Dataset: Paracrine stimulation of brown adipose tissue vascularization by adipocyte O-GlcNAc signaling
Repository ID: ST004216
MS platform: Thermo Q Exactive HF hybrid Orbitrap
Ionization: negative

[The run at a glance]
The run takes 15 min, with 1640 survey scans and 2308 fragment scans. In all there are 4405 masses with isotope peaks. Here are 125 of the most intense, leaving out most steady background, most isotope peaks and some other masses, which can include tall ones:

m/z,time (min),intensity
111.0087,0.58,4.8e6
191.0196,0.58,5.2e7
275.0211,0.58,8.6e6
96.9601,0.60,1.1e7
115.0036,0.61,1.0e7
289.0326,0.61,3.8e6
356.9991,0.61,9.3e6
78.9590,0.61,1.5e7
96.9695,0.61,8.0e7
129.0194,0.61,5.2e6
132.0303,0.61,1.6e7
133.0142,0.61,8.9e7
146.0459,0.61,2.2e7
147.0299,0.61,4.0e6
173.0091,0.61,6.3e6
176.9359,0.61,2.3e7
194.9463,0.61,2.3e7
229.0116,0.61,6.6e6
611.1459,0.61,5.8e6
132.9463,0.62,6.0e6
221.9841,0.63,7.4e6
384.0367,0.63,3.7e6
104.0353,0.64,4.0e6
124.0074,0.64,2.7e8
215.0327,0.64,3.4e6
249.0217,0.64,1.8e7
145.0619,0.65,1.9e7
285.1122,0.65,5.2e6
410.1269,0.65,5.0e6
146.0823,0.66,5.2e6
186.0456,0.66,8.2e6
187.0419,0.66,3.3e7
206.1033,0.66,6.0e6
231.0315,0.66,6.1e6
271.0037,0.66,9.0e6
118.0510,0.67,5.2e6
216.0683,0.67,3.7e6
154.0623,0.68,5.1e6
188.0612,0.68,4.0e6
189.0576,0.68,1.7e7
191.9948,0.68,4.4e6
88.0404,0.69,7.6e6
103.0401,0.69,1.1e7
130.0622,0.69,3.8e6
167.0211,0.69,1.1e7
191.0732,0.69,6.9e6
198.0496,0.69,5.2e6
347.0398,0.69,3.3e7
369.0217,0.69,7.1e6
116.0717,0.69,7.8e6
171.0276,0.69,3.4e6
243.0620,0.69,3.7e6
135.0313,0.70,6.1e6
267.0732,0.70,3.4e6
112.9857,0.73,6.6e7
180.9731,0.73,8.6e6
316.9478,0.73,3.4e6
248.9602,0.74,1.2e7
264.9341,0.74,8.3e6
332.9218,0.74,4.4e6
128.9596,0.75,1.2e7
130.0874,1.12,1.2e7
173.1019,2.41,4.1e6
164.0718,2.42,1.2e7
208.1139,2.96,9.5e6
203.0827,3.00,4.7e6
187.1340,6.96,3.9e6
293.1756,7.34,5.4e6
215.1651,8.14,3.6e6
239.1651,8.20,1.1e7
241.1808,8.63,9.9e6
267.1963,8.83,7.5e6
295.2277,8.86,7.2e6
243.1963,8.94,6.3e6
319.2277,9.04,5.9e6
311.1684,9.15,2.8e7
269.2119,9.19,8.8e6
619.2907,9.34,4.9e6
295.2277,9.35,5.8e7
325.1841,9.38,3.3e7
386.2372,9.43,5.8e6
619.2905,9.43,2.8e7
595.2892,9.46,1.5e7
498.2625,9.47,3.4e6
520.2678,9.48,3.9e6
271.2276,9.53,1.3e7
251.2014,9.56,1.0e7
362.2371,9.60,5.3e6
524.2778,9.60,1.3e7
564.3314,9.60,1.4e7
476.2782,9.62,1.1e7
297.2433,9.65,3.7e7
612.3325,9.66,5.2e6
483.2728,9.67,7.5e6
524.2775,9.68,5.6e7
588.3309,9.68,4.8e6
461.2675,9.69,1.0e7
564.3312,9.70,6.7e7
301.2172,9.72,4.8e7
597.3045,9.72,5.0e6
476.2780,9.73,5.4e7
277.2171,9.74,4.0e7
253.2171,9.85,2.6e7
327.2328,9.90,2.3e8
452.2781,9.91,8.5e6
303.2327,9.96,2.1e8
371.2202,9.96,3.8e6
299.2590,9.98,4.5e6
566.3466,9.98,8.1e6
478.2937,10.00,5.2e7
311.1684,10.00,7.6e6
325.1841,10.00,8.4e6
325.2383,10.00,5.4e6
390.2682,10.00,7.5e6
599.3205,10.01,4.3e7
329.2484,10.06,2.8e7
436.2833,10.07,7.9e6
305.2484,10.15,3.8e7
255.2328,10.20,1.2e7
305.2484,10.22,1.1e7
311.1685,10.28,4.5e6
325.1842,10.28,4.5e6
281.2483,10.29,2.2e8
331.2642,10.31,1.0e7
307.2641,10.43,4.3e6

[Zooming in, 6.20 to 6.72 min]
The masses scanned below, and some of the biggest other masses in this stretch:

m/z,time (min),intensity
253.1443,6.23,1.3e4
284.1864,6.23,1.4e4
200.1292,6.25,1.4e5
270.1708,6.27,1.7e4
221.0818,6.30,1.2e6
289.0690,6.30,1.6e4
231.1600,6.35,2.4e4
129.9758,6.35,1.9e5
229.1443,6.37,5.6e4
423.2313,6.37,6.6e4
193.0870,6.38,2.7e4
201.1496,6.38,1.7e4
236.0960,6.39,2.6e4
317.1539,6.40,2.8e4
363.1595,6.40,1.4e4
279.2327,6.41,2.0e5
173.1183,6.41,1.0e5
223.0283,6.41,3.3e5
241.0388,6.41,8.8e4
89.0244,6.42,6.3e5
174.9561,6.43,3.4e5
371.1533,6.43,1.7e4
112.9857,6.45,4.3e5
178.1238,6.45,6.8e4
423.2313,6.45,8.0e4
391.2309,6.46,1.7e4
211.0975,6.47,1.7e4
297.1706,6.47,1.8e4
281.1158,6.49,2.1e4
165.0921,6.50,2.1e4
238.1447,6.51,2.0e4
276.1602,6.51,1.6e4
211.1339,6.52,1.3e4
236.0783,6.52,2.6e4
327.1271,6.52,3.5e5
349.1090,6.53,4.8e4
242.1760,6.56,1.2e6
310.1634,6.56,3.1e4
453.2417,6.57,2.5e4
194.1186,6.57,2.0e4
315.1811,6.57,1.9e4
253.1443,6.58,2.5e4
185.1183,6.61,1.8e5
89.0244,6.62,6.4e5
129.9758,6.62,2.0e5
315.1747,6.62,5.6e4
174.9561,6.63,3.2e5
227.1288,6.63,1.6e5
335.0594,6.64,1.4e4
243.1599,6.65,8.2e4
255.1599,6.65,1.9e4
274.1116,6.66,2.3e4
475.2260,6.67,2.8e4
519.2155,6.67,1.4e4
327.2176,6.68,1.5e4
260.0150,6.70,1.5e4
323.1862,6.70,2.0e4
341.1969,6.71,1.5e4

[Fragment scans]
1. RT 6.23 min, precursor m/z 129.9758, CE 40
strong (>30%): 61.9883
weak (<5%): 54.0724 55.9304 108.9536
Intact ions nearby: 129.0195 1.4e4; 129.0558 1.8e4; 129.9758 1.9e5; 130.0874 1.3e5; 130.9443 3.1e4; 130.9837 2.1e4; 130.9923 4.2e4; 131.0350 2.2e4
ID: Reads as inorganic or metal-containing ion. This scan alone may not settle the call.

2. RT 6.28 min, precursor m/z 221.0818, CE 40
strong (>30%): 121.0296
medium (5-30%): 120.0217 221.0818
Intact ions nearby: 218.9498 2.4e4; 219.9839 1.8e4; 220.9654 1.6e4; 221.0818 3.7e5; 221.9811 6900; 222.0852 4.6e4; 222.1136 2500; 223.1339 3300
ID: C12H13O4-; most likely C12H14O4 as [M-H]-. No structure assigned. Likely class: Benzene and substituted derivatives.
Peak assignments:
- 221.0818 = C12H13O4- (precursor)
- 121.0296 = C7H5O2-

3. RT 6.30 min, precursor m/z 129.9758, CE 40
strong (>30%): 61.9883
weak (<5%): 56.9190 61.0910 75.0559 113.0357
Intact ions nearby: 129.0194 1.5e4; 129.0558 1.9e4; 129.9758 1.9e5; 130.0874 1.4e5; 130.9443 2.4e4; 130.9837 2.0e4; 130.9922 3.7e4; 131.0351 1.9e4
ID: Reads as inorganic or metal-containing ion. This scan alone may not settle the call.

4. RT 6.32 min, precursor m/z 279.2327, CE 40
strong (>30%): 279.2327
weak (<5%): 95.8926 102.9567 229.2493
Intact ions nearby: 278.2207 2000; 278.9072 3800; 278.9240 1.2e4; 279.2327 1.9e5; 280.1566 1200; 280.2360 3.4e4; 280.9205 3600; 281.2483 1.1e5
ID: Best ion formula, uncertain: C18H31O2-.

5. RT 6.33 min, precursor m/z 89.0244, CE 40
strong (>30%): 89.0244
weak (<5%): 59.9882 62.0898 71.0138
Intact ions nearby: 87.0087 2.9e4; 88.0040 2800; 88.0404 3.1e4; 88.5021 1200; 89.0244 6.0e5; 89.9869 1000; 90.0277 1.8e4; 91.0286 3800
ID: C3H5O3-; most likely C3H6O3 as [M-H]-. No structure assigned.

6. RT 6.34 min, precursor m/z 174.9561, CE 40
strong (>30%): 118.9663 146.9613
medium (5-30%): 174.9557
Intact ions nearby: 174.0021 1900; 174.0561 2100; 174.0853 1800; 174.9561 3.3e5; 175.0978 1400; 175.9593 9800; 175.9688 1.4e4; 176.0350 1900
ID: Reads as inorganic or metal-containing ion. This scan alone may not settle the call.

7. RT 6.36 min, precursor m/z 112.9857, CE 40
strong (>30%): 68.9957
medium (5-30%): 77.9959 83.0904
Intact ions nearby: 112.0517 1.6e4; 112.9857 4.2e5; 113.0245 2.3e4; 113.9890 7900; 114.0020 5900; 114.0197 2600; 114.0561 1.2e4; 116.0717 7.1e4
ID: [M-H]- of C2HF3O2; best candidate, uncertain: Trifluoroacetic acid, O=C(O)C(F)(F)F. Likely class: Carboxylic acids and derivatives.
Structure candidates for C2HF3O2 [M-H]-, most likely first:
- Trifluoroacetic acid, O=C(O)C(F)(F)F: 0.60
- 2,2-difluoro-2-hydroxyacetyl fluoride, O=C(F)C(O)(F)F: 0.13
- 3,3,4-trifluorodioxetane, FC1OOC1(F)F: 0.05
- none of these: 0.22
Peak assignments:
- 68.9957 = CF3- loss of CO2

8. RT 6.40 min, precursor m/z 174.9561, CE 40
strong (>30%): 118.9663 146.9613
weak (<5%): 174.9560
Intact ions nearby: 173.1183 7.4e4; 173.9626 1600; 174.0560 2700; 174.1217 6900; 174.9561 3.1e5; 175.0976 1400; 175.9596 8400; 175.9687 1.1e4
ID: Reads as inorganic or metal-containing ion. This scan alone may not settle the call.

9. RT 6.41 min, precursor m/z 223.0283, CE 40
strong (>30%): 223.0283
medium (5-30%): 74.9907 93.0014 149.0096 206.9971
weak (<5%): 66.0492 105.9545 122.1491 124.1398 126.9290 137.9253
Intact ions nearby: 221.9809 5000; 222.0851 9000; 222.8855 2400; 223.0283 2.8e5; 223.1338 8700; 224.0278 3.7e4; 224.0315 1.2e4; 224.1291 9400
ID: Best formula C7H12O6S as [M-H]-; not identified further.
Peak assignments:
- 223.0283 = C7H11O6S- (precursor)
- 206.9971 = C6H7O6S- loss of CH4
- 149.0096 = C4H5O6- loss of C3H6S
- 93.0014 = C2H5O2S-
- 74.9907 = C2H3OS-

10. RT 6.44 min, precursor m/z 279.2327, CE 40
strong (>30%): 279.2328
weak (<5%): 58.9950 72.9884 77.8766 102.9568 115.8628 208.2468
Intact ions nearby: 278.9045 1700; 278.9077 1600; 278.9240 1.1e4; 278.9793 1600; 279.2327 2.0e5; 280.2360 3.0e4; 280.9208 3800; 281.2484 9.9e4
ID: Best ion formula, uncertain: C18H31O2-.

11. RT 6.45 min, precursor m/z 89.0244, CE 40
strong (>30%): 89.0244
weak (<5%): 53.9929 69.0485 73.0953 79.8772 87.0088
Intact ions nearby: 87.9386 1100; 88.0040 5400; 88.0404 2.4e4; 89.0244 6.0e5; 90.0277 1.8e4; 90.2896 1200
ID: C3H5O3-; most likely C3H6O3 as [M-H]-. No structure assigned.

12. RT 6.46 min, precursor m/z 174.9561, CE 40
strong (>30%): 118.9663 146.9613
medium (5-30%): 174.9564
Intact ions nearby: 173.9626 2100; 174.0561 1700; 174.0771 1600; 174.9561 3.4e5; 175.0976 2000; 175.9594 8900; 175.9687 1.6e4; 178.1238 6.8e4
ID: Reads as inorganic or metal-containing ion. This scan alone may not settle the call.

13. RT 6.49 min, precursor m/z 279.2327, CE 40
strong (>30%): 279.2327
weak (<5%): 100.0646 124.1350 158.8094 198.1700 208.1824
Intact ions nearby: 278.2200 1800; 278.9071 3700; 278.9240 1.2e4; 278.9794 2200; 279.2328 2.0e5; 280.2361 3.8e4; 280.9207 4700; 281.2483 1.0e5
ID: Best ion formula, uncertain: C18H31O2-.

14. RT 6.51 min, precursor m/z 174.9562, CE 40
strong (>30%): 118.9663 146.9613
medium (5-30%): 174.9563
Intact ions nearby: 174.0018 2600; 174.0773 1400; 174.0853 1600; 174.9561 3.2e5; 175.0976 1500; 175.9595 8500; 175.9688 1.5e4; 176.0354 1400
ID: Reads as inorganic or metal-containing ion. This scan alone may not settle the call.

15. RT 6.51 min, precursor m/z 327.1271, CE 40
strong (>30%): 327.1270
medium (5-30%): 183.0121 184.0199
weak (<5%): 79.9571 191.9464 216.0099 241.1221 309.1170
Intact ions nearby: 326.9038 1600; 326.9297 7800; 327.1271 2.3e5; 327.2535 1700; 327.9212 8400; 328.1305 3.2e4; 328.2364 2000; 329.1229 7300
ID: C16H23O5S-; most likely C16H24O5S as [M-H]-. No structure assigned. Likely class: Benzene and substituted derivatives.
Structure candidates for C16H24O5S [M-H]-, most likely first:
- 9-(4-sulfophenyl)decanoic acid, CC(CCCCCCCC(=O)O)c1ccc(S(=O)(=O)O)cc1: 0.46
- none of these: 0.54
Peak assignments:
- 327.1270 = C16H23O5S- (precursor)
- 309.1170 = C16H21O4S- loss of H2O
- 184.0199 = C8H8O3S-•
- 183.0121 = C8H7O3S-

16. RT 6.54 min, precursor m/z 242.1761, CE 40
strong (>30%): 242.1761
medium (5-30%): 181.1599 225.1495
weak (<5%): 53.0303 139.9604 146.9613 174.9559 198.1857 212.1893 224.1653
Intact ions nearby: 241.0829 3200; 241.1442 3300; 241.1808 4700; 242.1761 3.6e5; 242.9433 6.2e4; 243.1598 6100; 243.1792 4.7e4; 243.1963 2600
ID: C13H24NO3-; most likely C13H25NO3 as [M-H]-. No structure assigned. Likely class: Fatty Acyls.
Structure candidates for C13H25NO3 [M-H]-, most likely first:
- 13-amino-13-oxotridecanoic acid, NC(=O)CCCCCCCCCCCC(=O)O (in silico): 0.17
- none of these: 0.83
Peak assignments:
- 242.1761 = C13H24NO3- (precursor)
- 225.1495 = C13H21O3- loss of NH3
- 224.1653 = C13H22NO2- loss of H2O
- 198.1857 = C12H24NO- loss of CO2
- 181.1599 = C12H21O- loss of CH3NO2

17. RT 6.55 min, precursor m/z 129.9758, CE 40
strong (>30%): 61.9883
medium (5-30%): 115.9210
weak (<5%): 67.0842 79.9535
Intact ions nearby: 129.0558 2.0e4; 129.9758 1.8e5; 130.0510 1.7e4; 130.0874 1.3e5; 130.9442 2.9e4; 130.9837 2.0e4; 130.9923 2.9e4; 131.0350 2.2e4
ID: Reads as inorganic or metal-containing ion. This scan alone may not settle the call.

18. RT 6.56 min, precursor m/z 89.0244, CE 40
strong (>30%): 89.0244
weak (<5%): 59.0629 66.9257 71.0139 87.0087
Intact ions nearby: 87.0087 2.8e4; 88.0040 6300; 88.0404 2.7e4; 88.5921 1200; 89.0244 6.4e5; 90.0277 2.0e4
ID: The ion is C3H5O3-.

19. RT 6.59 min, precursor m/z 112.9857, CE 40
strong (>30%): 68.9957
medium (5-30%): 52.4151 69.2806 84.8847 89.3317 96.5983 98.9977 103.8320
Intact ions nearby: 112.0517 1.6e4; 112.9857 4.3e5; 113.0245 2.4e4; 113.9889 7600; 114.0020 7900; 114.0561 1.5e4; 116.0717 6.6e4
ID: [M-H]- of C2HF3O2; best candidate, uncertain: Trifluoroacetic acid, O=C(O)C(F)(F)F. Likely class: Carboxylic acids and derivatives.
Structure candidates for C2HF3O2 [M-H]-, most likely first:
- Trifluoroacetic acid, O=C(O)C(F)(F)F: 0.60
- 2,2-difluoro-2-hydroxyacetyl fluoride, O=C(F)C(O)(F)F: 0.11
- 3,3,4-trifluorodioxetane, FC1OOC1(F)F: 0.05
- none of these: 0.24
Peak assignments:
- 68.9957 = CF3- loss of CO2

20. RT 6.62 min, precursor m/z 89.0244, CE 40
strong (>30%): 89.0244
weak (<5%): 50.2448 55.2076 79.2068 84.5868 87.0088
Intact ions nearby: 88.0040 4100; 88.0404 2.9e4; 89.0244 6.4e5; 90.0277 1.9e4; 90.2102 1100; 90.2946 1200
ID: The ion is C3H5O3-. This scan alone may not settle the call.

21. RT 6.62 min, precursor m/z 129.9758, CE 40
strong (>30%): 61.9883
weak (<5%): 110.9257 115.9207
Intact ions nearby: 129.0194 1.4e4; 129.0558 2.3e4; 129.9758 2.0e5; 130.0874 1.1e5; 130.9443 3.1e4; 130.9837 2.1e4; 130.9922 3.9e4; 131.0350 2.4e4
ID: Reads as inorganic or metal-containing ion. This scan alone may not settle the call.

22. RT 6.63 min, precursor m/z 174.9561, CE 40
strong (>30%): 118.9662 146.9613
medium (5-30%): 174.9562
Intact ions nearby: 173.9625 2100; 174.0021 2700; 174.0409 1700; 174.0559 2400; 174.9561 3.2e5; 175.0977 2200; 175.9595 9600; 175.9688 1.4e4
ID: Reads as inorganic or metal-containing ion.

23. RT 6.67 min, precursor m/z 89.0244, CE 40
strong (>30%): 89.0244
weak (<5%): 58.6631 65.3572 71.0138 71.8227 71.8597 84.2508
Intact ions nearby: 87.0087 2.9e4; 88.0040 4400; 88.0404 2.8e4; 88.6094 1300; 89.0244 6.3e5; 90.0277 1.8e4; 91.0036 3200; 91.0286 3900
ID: The ion is C3H5O3-. This scan alone may not settle the call.

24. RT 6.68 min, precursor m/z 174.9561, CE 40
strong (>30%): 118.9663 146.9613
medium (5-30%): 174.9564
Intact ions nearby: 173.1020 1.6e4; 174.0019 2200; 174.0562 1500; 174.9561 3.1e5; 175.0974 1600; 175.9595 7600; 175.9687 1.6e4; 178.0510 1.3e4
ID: Reads as inorganic or metal-containing ion. This scan alone may not settle the call.

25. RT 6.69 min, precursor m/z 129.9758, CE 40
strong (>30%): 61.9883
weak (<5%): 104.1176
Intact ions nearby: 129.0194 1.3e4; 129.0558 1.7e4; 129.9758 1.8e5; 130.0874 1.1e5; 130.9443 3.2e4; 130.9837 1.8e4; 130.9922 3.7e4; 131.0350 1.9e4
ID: Reads as inorganic or metal-containing ion. This scan alone may not settle the call.

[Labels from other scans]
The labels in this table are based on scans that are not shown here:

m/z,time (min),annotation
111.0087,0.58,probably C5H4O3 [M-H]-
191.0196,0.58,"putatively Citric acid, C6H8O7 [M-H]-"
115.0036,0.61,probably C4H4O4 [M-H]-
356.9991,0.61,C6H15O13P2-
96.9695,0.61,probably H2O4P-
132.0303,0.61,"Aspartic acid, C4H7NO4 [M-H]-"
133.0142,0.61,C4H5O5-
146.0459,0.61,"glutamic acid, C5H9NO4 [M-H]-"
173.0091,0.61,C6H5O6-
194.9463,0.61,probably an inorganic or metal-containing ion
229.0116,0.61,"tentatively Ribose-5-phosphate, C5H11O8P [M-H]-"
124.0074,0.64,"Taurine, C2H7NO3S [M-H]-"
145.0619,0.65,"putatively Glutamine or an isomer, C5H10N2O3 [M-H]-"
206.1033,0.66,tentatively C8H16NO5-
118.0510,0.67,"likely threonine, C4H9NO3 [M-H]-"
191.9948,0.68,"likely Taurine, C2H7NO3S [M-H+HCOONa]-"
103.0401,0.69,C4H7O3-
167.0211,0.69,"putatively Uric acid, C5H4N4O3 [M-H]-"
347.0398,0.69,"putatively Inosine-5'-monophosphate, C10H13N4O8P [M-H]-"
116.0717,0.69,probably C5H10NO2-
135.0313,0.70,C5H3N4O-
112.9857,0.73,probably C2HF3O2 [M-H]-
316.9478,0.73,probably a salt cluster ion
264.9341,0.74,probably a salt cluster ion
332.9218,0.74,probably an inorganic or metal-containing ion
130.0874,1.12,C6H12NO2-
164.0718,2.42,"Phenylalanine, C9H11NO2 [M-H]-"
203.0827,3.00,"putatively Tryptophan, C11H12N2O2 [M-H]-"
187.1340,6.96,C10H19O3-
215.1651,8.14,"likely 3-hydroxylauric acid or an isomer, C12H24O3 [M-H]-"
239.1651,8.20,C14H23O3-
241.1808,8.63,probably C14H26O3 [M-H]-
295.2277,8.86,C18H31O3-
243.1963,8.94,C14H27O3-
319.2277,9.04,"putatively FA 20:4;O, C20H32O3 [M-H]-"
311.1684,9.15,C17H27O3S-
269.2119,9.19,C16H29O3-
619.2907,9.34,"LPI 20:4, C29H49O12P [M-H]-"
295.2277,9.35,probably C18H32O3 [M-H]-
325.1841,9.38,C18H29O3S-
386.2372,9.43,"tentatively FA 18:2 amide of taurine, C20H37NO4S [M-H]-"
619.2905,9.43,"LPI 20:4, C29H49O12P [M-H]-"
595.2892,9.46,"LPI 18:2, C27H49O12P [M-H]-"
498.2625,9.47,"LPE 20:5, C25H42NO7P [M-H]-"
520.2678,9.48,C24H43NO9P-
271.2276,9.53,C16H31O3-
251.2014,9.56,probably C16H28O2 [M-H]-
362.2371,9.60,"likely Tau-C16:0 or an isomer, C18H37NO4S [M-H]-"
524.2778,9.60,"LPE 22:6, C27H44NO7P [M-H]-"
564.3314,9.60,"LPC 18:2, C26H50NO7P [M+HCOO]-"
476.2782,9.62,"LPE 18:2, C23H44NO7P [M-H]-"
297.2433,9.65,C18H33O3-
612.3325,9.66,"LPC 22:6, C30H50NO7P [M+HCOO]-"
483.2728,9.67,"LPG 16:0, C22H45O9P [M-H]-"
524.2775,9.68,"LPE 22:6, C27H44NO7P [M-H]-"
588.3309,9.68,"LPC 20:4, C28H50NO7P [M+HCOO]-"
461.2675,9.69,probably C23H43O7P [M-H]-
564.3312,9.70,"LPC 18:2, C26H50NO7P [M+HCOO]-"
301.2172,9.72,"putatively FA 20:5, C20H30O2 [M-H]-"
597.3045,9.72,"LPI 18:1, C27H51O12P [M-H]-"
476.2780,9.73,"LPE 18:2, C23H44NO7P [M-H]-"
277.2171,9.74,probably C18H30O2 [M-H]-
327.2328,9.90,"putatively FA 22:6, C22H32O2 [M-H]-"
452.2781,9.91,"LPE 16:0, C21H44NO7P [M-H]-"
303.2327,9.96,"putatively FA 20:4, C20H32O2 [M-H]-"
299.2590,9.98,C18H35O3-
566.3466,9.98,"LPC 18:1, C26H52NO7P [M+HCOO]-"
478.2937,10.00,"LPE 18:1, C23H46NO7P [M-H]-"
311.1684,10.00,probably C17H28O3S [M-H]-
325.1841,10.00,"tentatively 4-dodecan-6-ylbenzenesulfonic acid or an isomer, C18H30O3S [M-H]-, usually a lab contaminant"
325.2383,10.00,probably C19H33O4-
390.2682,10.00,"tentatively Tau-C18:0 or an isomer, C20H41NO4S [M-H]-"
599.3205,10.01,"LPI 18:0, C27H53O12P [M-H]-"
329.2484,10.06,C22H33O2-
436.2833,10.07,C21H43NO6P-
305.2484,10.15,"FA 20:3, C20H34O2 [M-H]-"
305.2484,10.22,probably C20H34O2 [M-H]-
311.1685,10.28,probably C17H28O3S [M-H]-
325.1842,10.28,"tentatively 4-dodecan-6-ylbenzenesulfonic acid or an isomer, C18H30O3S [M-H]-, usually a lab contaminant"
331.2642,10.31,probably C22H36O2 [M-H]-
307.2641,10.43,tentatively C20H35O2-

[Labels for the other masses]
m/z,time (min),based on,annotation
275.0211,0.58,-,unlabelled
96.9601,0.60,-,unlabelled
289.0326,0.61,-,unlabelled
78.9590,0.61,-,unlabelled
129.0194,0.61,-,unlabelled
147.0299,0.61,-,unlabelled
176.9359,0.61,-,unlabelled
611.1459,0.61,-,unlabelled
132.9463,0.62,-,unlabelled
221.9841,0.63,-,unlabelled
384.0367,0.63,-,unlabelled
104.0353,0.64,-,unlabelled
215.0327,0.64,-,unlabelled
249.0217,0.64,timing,probably [2M-H]- of the molecule that gives 124.0074 (Taurine)
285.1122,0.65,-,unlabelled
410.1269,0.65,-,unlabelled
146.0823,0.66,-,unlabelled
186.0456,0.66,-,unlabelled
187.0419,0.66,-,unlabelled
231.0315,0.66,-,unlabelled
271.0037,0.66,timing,probably [2M+Na-2H]- of the molecule that gives 124.0074 (Taurine)
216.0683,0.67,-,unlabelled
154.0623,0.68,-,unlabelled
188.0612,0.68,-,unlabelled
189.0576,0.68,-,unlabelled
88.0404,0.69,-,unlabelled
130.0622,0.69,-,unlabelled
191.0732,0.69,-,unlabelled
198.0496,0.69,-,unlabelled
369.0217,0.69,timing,probably [M+Na-2H]- of the molecule that gives 347.0398 (putatively Inosine-5'-monophosphate)
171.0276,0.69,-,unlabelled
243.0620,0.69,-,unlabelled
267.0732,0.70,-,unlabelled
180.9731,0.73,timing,probably [M-H+HCOONa]- of the molecule that gives 112.9857 (C2HF3O2)
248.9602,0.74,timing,probably [2M+Na-2H]- of the molecule that gives 112.9857 (C2HF3O2)
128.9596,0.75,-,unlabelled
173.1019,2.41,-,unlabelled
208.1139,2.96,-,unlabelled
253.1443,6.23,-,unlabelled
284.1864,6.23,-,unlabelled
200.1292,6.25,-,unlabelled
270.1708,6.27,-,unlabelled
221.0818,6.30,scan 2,probably C12H14O4 [M-H]-
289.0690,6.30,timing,probably [M-H+HCOONa]- of the molecule that gives 221.0818 (C12H14O4)
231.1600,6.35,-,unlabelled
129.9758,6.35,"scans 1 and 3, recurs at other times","probably an inorganic or metal-containing ion (perhaps background, or a peak's tail)"
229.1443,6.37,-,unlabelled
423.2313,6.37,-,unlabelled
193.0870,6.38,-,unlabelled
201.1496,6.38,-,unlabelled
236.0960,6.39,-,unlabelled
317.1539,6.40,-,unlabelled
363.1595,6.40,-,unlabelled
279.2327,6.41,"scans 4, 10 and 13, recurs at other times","tentatively C18H31O2- (perhaps background, or a peak's tail)"
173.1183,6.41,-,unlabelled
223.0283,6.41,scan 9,probably C7H12O6S [M-H]-
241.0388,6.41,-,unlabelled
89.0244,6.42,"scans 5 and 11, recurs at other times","probably C3H6O3 [M-H]- (perhaps background, or a peak's tail)"
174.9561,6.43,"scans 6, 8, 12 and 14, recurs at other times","probably an inorganic or metal-containing ion (perhaps background, or a peak's tail)"
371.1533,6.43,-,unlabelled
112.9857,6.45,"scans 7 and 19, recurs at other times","tentatively Trifluoroacetic acid, C2HF3O2 [M-H]-, usually a lab contaminant (perhaps background, or a peak's tail)"
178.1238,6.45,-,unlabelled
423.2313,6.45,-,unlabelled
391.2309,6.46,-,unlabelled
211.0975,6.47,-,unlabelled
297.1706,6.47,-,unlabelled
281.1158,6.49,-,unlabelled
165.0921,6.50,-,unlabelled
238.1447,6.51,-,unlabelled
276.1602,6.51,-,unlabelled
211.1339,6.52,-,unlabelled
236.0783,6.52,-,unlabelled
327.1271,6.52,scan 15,probably C16H24O5S [M-H]-
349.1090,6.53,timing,probably [M+Na-2H]- of the molecule that gives 327.1271 (C16H24O5S)
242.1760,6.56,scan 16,probably C13H25NO3 [M-H]-
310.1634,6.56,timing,probably [M-H+HCOONa]- of the molecule that gives 242.1760 (C13H25NO3)
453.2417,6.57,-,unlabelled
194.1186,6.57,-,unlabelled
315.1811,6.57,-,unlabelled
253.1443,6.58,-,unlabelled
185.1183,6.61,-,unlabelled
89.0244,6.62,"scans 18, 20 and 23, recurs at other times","probably C3H5O3- (perhaps background, or a peak's tail)"
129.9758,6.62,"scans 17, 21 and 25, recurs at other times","probably an inorganic or metal-containing ion (perhaps background, or a peak's tail)"
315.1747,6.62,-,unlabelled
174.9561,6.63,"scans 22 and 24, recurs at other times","probably an inorganic or metal-containing ion (perhaps background, or a peak's tail)"
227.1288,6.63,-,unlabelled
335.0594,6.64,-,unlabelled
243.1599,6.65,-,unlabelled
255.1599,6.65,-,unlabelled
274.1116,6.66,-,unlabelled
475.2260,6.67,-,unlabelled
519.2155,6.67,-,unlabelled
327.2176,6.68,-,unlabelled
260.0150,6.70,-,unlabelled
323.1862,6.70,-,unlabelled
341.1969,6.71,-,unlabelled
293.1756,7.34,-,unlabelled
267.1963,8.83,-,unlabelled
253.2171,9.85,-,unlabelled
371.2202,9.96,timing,probably [M-H+HCOONa]- of the molecule that gives 303.2327 (putatively FA 20:4)
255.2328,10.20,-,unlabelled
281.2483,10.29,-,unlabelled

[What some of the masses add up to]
- At 0.64 min, 3 masses probably come from one molecule, Taurine (C2H7NO3S): 124.0074 [M-H]-, 249.0217 [2M-H]- and 271.0037 [2M+Na-2H]-.
- At 0.69 min, 2 masses probably come from one molecule, putatively Inosine-5'-monophosphate (C10H13N4O8P): 347.0398 [M-H]- and 369.0217 [M+Na-2H]-.
- At 0.73 min, 3 masses probably come from one molecule, C2HF3O2: 112.9857 [M-H]-, 180.9731 [M-H+HCOONa]- and 248.9602 [2M+Na-2H]-.
- At 6.30 min, 2 masses probably come from one molecule, C12H14O4: 221.0818 [M-H]- and 289.0690 [M-H+HCOONa]-.
- At 6.52 min, 2 masses probably come from one molecule, C16H24O5S: 327.1271 [M-H]- and 349.1090 [M+Na-2H]-.
- At 6.56 min, 2 masses probably come from one molecule, C13H25NO3: 242.1760 [M-H]- and 310.1634 [M-H+HCOONa]-.
- At 9.96 min, 2 masses probably come from one molecule, putatively FA 20:4 (C20H32O2): 303.2327 [M-H]- and 371.2202 [M-H+HCOONa]-.